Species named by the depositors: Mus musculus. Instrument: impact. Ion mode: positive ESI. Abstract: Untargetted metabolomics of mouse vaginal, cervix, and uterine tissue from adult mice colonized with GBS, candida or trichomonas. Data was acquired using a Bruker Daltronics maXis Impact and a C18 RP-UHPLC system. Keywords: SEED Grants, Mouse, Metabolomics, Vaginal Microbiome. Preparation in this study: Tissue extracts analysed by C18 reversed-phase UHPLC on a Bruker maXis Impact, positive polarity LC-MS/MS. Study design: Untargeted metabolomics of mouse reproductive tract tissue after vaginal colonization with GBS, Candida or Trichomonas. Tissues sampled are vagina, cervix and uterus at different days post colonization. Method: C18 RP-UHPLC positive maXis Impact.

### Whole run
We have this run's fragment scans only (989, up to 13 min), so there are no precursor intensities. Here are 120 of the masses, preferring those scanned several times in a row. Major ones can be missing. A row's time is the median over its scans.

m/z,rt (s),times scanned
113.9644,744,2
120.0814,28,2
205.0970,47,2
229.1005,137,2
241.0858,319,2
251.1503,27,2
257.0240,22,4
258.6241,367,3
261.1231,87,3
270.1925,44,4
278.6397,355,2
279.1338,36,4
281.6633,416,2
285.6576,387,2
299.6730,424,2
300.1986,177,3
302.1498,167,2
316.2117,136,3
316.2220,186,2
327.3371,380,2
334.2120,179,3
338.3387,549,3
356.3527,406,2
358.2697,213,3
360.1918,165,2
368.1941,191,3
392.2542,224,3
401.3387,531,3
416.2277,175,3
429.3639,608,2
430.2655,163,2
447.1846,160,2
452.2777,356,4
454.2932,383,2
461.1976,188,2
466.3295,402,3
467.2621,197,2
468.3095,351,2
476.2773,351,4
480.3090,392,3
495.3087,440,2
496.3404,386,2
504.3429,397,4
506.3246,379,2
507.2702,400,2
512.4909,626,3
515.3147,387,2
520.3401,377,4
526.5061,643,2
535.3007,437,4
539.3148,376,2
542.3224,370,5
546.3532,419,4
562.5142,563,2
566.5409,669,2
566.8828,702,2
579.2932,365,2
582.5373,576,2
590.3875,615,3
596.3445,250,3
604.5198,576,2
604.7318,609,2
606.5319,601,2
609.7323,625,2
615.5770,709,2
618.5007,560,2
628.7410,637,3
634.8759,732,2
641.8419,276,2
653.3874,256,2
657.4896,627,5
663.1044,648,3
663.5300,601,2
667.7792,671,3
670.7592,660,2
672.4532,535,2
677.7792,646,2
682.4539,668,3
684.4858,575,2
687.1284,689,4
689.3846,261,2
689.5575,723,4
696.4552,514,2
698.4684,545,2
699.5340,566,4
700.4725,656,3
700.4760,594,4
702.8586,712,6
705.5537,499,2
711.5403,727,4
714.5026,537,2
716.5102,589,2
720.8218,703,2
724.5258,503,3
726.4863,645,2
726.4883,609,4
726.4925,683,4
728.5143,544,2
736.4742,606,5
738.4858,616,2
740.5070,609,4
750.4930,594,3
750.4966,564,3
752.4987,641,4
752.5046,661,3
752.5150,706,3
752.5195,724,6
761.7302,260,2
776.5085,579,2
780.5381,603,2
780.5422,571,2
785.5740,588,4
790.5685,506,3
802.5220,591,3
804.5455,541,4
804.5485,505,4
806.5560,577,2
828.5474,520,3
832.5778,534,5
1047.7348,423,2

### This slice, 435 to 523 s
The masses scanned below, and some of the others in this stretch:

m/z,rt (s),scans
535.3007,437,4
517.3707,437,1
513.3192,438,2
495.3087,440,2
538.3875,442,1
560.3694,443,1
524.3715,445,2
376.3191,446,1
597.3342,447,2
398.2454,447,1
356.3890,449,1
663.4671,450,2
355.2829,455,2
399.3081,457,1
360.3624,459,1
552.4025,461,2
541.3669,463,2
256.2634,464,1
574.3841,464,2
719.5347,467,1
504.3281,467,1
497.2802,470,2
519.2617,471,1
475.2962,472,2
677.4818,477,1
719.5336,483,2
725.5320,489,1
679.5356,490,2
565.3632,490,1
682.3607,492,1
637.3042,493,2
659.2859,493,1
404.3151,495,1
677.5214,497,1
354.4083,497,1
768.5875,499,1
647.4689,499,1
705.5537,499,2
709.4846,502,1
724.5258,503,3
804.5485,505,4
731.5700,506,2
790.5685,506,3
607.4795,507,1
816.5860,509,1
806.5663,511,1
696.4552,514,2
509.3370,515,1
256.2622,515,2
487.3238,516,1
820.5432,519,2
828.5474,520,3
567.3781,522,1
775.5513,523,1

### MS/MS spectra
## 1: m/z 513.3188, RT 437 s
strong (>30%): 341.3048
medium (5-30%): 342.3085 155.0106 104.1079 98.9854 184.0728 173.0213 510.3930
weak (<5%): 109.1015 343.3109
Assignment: Likely the lipid LPG 18:0 (C24H49O9P, [M+H]+). (p = 0.79).
Peaks:
  98.9854: H4O4P+
  155.0106: C3H8O5P+
  173.0213: C3H10O6P+
  341.3048: C21H41O3+ loss of C3H9O6P

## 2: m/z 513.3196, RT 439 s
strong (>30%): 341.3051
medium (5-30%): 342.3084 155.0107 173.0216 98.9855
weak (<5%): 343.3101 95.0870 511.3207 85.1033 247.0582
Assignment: Likely the lipid LPG 18:0 (C24H49O9P, [M+H]+). This scan alone may not settle the call. (p = 0.75).
Peaks:
  98.9855: H4O4P+
  155.0107: C3H8O5P+
  173.0216: C3H10O6P+
  341.3051: C21H41O3+ loss of C3H9O6P

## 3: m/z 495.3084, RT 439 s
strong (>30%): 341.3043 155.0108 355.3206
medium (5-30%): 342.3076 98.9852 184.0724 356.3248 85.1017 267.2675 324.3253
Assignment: Elutes with scan 1, and the two masses fit one molecule, C24H49O9P, as [M+H]+ there and [M+H-H2O]+ here. That would make the ion C24H48O8P+.
Peaks:
  85.1017: C6H13+
  98.9852: H4O4P+
  155.0108: C3H8O5P+
  355.3206: C22H43O3+ loss of C2H5O5P

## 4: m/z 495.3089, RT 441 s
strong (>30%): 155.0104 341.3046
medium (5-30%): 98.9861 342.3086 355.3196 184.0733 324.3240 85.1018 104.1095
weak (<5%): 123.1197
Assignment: Comes out with scan 1, and together they fit one molecule, C24H49O9P, as [M+H]+ there and [M+H-H2O]+ here. That would make the ion C24H48O8P+.

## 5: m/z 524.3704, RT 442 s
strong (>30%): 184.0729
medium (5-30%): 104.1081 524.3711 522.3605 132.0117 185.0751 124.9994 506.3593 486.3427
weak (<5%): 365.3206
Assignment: Fragments are those of a lysophosphatidylcholine. Mass fits LPC 18:0, C26H54NO7P, as [M+H]+.
Peaks:
  104.1081: C5H14NO+
  124.9994: C2H6O4P+
  365.3206: C20H46O3P+ loss of C6H9NO4
  524.3711: C26H55NO7P+ (precursor)

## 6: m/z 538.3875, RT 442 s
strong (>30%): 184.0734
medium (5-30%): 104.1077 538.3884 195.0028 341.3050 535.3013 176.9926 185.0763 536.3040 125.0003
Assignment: Fragments are those of a lysophosphatidylcholine. Mass fits LPC 19:0, C27H56NO7P, as [M+H]+.
Peaks:
  104.1077: C5H14NO+
  125.0003: C2H6O4P+
  341.3050: C21H41O3+ loss of C6H16NO4P
  538.3884: C27H57NO7P+ (precursor)

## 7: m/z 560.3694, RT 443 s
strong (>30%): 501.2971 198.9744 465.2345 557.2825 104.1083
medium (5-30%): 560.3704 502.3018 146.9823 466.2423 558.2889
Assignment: Elutes with scan 6, and together they fit one molecule, C27H56NO7P, as [M+H]+ there and [M+Na]+ here. Likely the lipid LPC 19:0 (C27H56NO7P, [M+Na]+).

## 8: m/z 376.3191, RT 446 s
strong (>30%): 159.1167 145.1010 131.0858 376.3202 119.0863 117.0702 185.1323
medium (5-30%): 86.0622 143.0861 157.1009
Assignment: Fragments with one fitting formula: 159.1167 C12H15+, 145.1010 C11H13+, 143.0861 C11H11+, 131.0858 C10H11+, 119.0863 C9H11+, 117.0702 C9H9+.

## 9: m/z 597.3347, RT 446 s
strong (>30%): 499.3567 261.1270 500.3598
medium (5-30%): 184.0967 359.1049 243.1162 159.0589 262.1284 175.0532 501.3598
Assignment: [M+H]+ of C27H53N2O8PS; a weak lead is hexadecanoyl-4'-phosphopantetheine, CCCCCCCCCCCCCCCC(=O)SCCNC(=O)CCNC(=O)C(O)C(C)(C)COP(=O)(O)O or something close to it. (p = 0.63).
Peaks:
  159.0589: C6H11N2OS+
  175.0532: C7H12O3P+
  184.0967: C9H14NO3+
  359.1049: C11H24N2O7PS+
  499.3567: C27H51N2O4S+ loss of H3PO4

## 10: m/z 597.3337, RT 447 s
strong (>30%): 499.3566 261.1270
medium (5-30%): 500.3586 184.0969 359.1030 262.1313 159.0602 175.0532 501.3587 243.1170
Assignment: [M+H]+ of C27H53N2O8PS; a weak lead is hexadecanoyl-4'-phosphopantetheine, CCCCCCCCCCCCCCCC(=O)SCCNC(=O)CCNC(=O)C(O)C(C)(C)COP(=O)(O)O or something close to it. (p = 0.63).
Peaks:
  159.0602: C6H11N2OS+
  184.0969: C9H14NO3+
  499.3566: C27H51N2O4S+ loss of H3PO4

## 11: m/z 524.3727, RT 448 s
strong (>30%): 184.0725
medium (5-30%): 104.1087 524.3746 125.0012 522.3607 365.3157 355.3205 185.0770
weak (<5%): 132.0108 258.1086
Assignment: Lipid: LPC 18:0 (C26H54NO7P, [M+H]+).
Peaks:
  125.0012: C2H6O4P+
  355.3205: C22H43O3+ loss of C4H12NO4P
  524.3746: C26H55NO7P+ (precursor)

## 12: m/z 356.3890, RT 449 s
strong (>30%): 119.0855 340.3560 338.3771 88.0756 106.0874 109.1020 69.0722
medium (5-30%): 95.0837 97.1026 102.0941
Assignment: Ion formula probably C23H50NO+.

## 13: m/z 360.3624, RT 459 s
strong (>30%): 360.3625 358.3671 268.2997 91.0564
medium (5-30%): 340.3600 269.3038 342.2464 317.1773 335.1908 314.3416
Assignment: Composition C25H46N+; not identified further.

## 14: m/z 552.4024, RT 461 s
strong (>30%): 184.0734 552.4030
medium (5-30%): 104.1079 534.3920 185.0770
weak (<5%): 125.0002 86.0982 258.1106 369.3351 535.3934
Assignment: LPC 20:0, C28H58NO7P, [M+H]+; lysophosphatidylcholine by its class-specific fragments. The spectrum gives chain length, not branching or attachment site.
Peaks:
  104.1079: C5H14NO+
  125.0002: C2H6O4P+
  534.3920: C28H57NO6P+ loss of H2O
  552.4030: C28H59NO7P+ (precursor)

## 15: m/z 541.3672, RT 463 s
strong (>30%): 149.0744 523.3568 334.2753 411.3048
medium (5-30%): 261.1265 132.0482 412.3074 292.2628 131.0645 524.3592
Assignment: Ion C29H53N2O5S+, likely [M+H]+ of C29H52N2O5S; structure open. (p = 0.89). Likely class: Fatty Acyls.
Possible structures for C29H52N2O5S [M+H]+ (probability):
  CCCCCC=CCC=CCCCCCCCC(=O)SCCNC(=O)CCNC(=O)C(O)C(C)(C)CO (in silico) (21%)
  none of these (79%)
Peaks:
  131.0645: C5H11N2S+
  132.0482: C5H10NOS+
  149.0744: C5H13N2OS+
  261.1265: C11H21N2O3S+
  334.2753: C21H36NO2+
  411.3048: C23H43N2O2S+ loss of C6H10O3
  523.3568: C29H51N2O4S+ loss of H2O

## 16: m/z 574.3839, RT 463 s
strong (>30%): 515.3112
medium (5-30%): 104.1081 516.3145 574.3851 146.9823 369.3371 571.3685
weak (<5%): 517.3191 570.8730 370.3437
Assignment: Elutes with scan 14, and together they fit one molecule, C28H58NO7P, as [M+H]+ there and [M+Na]+ here. That would make the ion C28H58NNaO7P+.
Peaks:
  104.1081: C5H14NO+
  146.9823: C2H5NaO4P+
  369.3371: C23H45O3+
  515.3112: C25H49NaO7P+ loss of C3H9N
  574.3851: C28H58NNaO7P+ (precursor)

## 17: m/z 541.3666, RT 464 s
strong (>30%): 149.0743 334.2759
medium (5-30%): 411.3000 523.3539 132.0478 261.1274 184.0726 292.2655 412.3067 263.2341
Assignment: Ion C29H53N2O5S+, likely [M+H]+ of C29H52N2O5S; structure open. (p = 0.88).
Possible structures for C29H52N2O5S [M+H]+ (probability):
  CCCCCC=CCC=CCCCCCCCC(=O)SCCNC(=O)CCNC(=O)C(O)C(C)(C)CO (in silico) (21%)
  none of these (79%)
Peaks:
  132.0478: C5H10NOS+
  149.0743: C5H13N2OS+
  263.2341: C13H31N2O3+
  292.2655: C19H34NO+
  334.2759: C21H36NO2+
  411.3000: C23H41NO5+•

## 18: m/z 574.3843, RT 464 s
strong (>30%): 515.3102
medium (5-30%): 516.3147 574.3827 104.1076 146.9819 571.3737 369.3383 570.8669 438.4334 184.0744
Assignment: Elutes with scan 14, and the two masses fit one molecule, C28H58NO7P, as [M+H]+ there and [M+Na]+ here. The ion is then C28H58NNaO7P+.
Peaks:
  104.1076: C5H14NO+
  146.9819: C2H5NaO4P+
  369.3383: C23H45O3+
  515.3102: C25H49NaO7P+ loss of C3H9N
  574.3827: C28H58NNaO7P+ (precursor)

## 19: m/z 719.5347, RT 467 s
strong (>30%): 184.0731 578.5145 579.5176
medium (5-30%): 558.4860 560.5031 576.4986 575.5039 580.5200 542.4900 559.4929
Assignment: Ion formula probably C38H76N2O8P+. (p = 0.85).
Peaks:
  578.5145: C36H68NO4+ loss of C2H8NO4P

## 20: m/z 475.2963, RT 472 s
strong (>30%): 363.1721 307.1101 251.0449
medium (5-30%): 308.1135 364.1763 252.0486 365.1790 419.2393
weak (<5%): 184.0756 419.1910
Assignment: Tentatively bis(2,4-ditert-butylphenyl) hydrogen phosphate, CC(C)(C)c1ccc(OP(=O)(O)Oc2ccc(C(C)(C)C)cc2C(C)(C)C)c(C(C)(C)C)c1 (C28H43O4P, [M+H]+). (p = 0.53). Likely class: Organic phosphoric acids and derivatives. This scan alone may not settle the call.
Possible structures for C28H43O4P [M+H]+ (probability):
  bis(2,4-ditert-butylphenyl) hydrogen phosphate, CC(C)(C)c1ccc(OP(=O)(O)Oc2ccc(C(C)(C)C)cc2C(C)(C)C)c(C(C)(C)C)c1 (53%)
  none of these (47%)
Peaks:
  307.1101: C16H20O4P+ loss of C12H24
  363.1721: C20H28O4P+ loss of C8H16

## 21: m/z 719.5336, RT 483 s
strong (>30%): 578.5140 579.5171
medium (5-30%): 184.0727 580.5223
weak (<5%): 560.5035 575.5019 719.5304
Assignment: Ion formula probably C38H76N2O8P+. (p = 0.85).
Peaks:
  578.5140: C36H68NO4+ loss of C2H8NO4P
  719.5304: C38H76N2O8P+ (precursor)

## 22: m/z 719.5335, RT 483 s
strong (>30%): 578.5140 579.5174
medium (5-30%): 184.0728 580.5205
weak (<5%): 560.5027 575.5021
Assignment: Ion formula probably C38H76N2O8P+. (p = 0.85).
Peaks:
  578.5140: C36H68NO4+ loss of C2H8NO4P

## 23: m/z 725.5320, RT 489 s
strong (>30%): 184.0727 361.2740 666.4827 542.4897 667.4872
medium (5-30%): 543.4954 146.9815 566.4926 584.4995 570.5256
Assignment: Ion formula probably C41H75NO7P+. What was isolated is the M+1 isotope of that ion. (p = 0.78)

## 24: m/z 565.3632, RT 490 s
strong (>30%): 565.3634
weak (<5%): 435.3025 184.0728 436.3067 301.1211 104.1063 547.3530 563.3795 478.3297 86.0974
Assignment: Precursor loses H2O to 547.3530. Fragments with one fitting formula: 86.0974 C5H12N+.

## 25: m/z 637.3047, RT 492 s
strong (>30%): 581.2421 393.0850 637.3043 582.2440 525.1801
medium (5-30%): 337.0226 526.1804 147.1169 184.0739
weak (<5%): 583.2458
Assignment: Ion formula probably C33H51O8P2+. (p = 0.58).
Possible structures for C33H50O8P2 [M+H]+ (probability):
  CC(C)(C)c1ccc(OP2(=O)OCC3(CO2)COP(=O)(Oc2ccc(C(C)(C)C)cc2C(C)(C)C)OC3)c(C(C)(C)C)c1 (47%)
  none of these (53%)
Peaks:
  147.1169: C11H15+
  525.1801: C25H35O8P2+ loss of C8H16
  581.2421: C29H43O8P2+ loss of C4H8
  637.3043: C33H51O8P2+ (precursor)

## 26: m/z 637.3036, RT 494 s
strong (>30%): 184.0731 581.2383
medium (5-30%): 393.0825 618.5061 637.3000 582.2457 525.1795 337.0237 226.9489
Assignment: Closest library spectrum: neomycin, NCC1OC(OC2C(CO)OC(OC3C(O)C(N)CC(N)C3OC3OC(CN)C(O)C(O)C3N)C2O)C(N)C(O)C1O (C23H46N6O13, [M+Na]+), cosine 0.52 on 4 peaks; too weak to name it.

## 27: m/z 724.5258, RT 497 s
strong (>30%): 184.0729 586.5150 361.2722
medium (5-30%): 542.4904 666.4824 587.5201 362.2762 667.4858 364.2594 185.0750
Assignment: Composition C41H75NO7P+; not identified further. (p = 0.99) Likely class: Glycerophospholipids.

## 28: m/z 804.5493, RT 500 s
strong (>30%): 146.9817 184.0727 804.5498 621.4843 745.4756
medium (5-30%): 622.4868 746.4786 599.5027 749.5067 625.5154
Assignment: A weak lead: PC 36:4, C44H80NO8P, [M+Na]+. (p = 0.60).
Peaks:
  146.9817: C2H5NaO4P+
  804.5498: C44H80NNaO8P+ (precursor)

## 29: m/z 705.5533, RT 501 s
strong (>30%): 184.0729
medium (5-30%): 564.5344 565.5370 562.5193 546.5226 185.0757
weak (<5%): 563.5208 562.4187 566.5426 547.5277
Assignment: Composition C38H78N2O7P+; not identified further. (p = 0.96).
Peaks:
  562.5193: C36H68NO3+
  564.5344: C36H70NO3+ loss of C2H8NO4P

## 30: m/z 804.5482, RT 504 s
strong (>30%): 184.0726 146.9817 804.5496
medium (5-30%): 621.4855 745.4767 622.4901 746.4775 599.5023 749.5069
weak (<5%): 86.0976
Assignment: Composition C44H80NNaO8P+; not identified further.

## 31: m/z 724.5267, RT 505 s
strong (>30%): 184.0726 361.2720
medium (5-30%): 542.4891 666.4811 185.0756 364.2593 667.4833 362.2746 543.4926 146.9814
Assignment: Composition C41H75NO7P+; not identified further. This scan alone may not settle the call.

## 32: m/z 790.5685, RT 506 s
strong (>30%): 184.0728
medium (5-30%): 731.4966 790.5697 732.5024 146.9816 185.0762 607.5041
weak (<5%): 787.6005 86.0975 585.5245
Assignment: Ion formula probably C44H82NNaO7P+. (p = 0.74). Likely class: Glycerophospholipids.
Peaks:
  146.9816: C2H5NaO4P+
  790.5697: C44H82NNaO7P+ (precursor)

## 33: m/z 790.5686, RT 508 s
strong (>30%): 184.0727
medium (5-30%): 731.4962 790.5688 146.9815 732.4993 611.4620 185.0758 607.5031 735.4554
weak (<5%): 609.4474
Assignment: Ion formula probably C44H82NNaO7P+. This scan alone may not settle the call.

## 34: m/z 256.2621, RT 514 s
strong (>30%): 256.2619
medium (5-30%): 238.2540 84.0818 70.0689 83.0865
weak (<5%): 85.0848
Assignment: No confident match or formula.

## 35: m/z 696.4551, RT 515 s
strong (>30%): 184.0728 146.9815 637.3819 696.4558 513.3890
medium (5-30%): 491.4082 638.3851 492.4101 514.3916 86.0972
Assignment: Precursor loses C3H9N to 637.3819. Fragments with one fitting formula: 86.0972 C5H12N+.

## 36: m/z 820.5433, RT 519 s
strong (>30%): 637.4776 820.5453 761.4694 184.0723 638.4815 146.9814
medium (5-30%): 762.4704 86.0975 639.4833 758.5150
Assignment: Ion C44H80NNaO9P+, likely [M+Na]+ of C44H80NO9P; structure open. (p = 0.92). Likely class: Glycerophospholipids.
Peaks:
  86.0975: C5H12N+
  146.9814: C2H5NaO4P+
  637.4776: C41H66O3P+
  820.5453: C44H80NNaO9P+ (precursor)

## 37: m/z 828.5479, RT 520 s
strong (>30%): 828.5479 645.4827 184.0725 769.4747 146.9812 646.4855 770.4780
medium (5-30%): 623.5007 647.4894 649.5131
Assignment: Precursor loses C3H9N to 769.4747.

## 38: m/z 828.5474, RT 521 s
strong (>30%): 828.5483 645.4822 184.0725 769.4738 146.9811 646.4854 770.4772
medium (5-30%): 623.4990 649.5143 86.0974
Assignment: Precursor loses C3H9N to 769.4738. Fragments with one fitting formula: 86.0974 C5H12N+.

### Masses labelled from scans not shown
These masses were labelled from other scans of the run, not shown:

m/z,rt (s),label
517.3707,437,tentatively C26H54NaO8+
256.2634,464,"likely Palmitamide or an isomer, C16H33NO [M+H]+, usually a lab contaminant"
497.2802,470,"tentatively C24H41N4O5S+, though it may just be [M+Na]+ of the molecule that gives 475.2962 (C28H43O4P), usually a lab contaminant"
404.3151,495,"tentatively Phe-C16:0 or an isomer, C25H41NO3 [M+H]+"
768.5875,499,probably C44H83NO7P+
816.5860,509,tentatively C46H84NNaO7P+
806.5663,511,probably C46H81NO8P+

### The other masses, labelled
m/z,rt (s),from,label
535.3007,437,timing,probably [M+Na]+ of the molecule that gives 513.3192 (likely LPG 18:0)
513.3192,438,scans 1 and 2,"likely LPG 18:0, C24H49O9P [M+H]+"
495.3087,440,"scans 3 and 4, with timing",probably [M+H-H2O]+ of the molecule that gives 513.3192 (likely LPG 18:0)
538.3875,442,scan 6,"LPC 19:0, C27H56NO7P [M+H]+"
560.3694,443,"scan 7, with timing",probably [M+Na]+ of the molecule that gives 538.3875 (LPC 19:0)
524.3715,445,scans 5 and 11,"LPC 18:0, C26H54NO7P [M+H]+"
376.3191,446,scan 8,unknown
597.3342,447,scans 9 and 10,"tentatively hexadecanoyl-4'-phosphopantetheine or an isomer, C27H53N2O8PS [M+H]+"
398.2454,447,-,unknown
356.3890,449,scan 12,tentatively C23H50NO+
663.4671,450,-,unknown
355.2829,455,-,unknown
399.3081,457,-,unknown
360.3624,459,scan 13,probably C25H46N+
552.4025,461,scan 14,"LPC 20:0, C28H58NO7P [M+H]+"
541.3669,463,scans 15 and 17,probably C29H52N2O5S [M+H]+
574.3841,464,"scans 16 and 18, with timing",probably [M+Na]+ of the molecule that gives 552.4025 (LPC 20:0)
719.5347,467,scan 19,tentatively C38H76N2O8P+
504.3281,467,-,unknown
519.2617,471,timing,"probably [M+2Na-H]+ of the molecule that gives 475.2962 (C28H43O4P), usually a lab contaminant"
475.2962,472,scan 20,"tentatively bis(2,4-ditert-butylphenyl) hydrogen phosphate, C28H43O4P [M+H]+, usually a lab contaminant"
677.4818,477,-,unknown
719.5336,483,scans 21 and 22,tentatively C38H76N2O8P+
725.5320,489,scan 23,perhaps an isotope peak of C41H75NO7P+
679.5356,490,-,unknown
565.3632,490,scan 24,unknown
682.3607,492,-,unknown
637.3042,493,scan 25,tentatively C33H51O8P2+
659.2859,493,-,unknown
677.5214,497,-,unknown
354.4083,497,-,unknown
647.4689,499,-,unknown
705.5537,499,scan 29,C38H78N2O7P+
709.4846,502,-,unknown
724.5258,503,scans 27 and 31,C41H75NO7P+
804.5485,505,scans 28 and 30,"tentatively PC 36:4, C44H80NO8P [M+Na]+"
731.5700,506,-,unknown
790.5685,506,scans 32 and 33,tentatively C44H82NNaO7P+
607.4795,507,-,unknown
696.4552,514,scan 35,unknown
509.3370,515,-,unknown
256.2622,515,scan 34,unknown
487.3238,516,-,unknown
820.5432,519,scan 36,probably C44H80NO9P [M+Na]+
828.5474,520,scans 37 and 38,unknown
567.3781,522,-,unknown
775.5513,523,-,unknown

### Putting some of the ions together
- At 438 s, 3 masses probably come from one molecule, likely LPG 18:0 (C24H49O9P): 513.3192 [M+H]+, 535.3007 [M+Na]+ and 495.3087 [M+H-H2O]+.
- At 442 s, 2 masses probably come from one molecule, LPC 19:0 (C27H56NO7P): 538.3875 [M+H]+ and 560.3694 [M+Na]+.
- At 461 s, 2 masses probably come from one molecule, LPC 20:0 (C28H58NO7P): 552.4025 [M+H]+ and 574.3841 [M+Na]+.
- At 472 s, 2 masses probably come from one molecule, tentatively bis(2,4-ditert-butylphenyl) hydrogen phosphate (C28H43O4P), usually a lab contaminant: 475.2962 [M+H]+ and 519.2617 [M+2Na-H]+.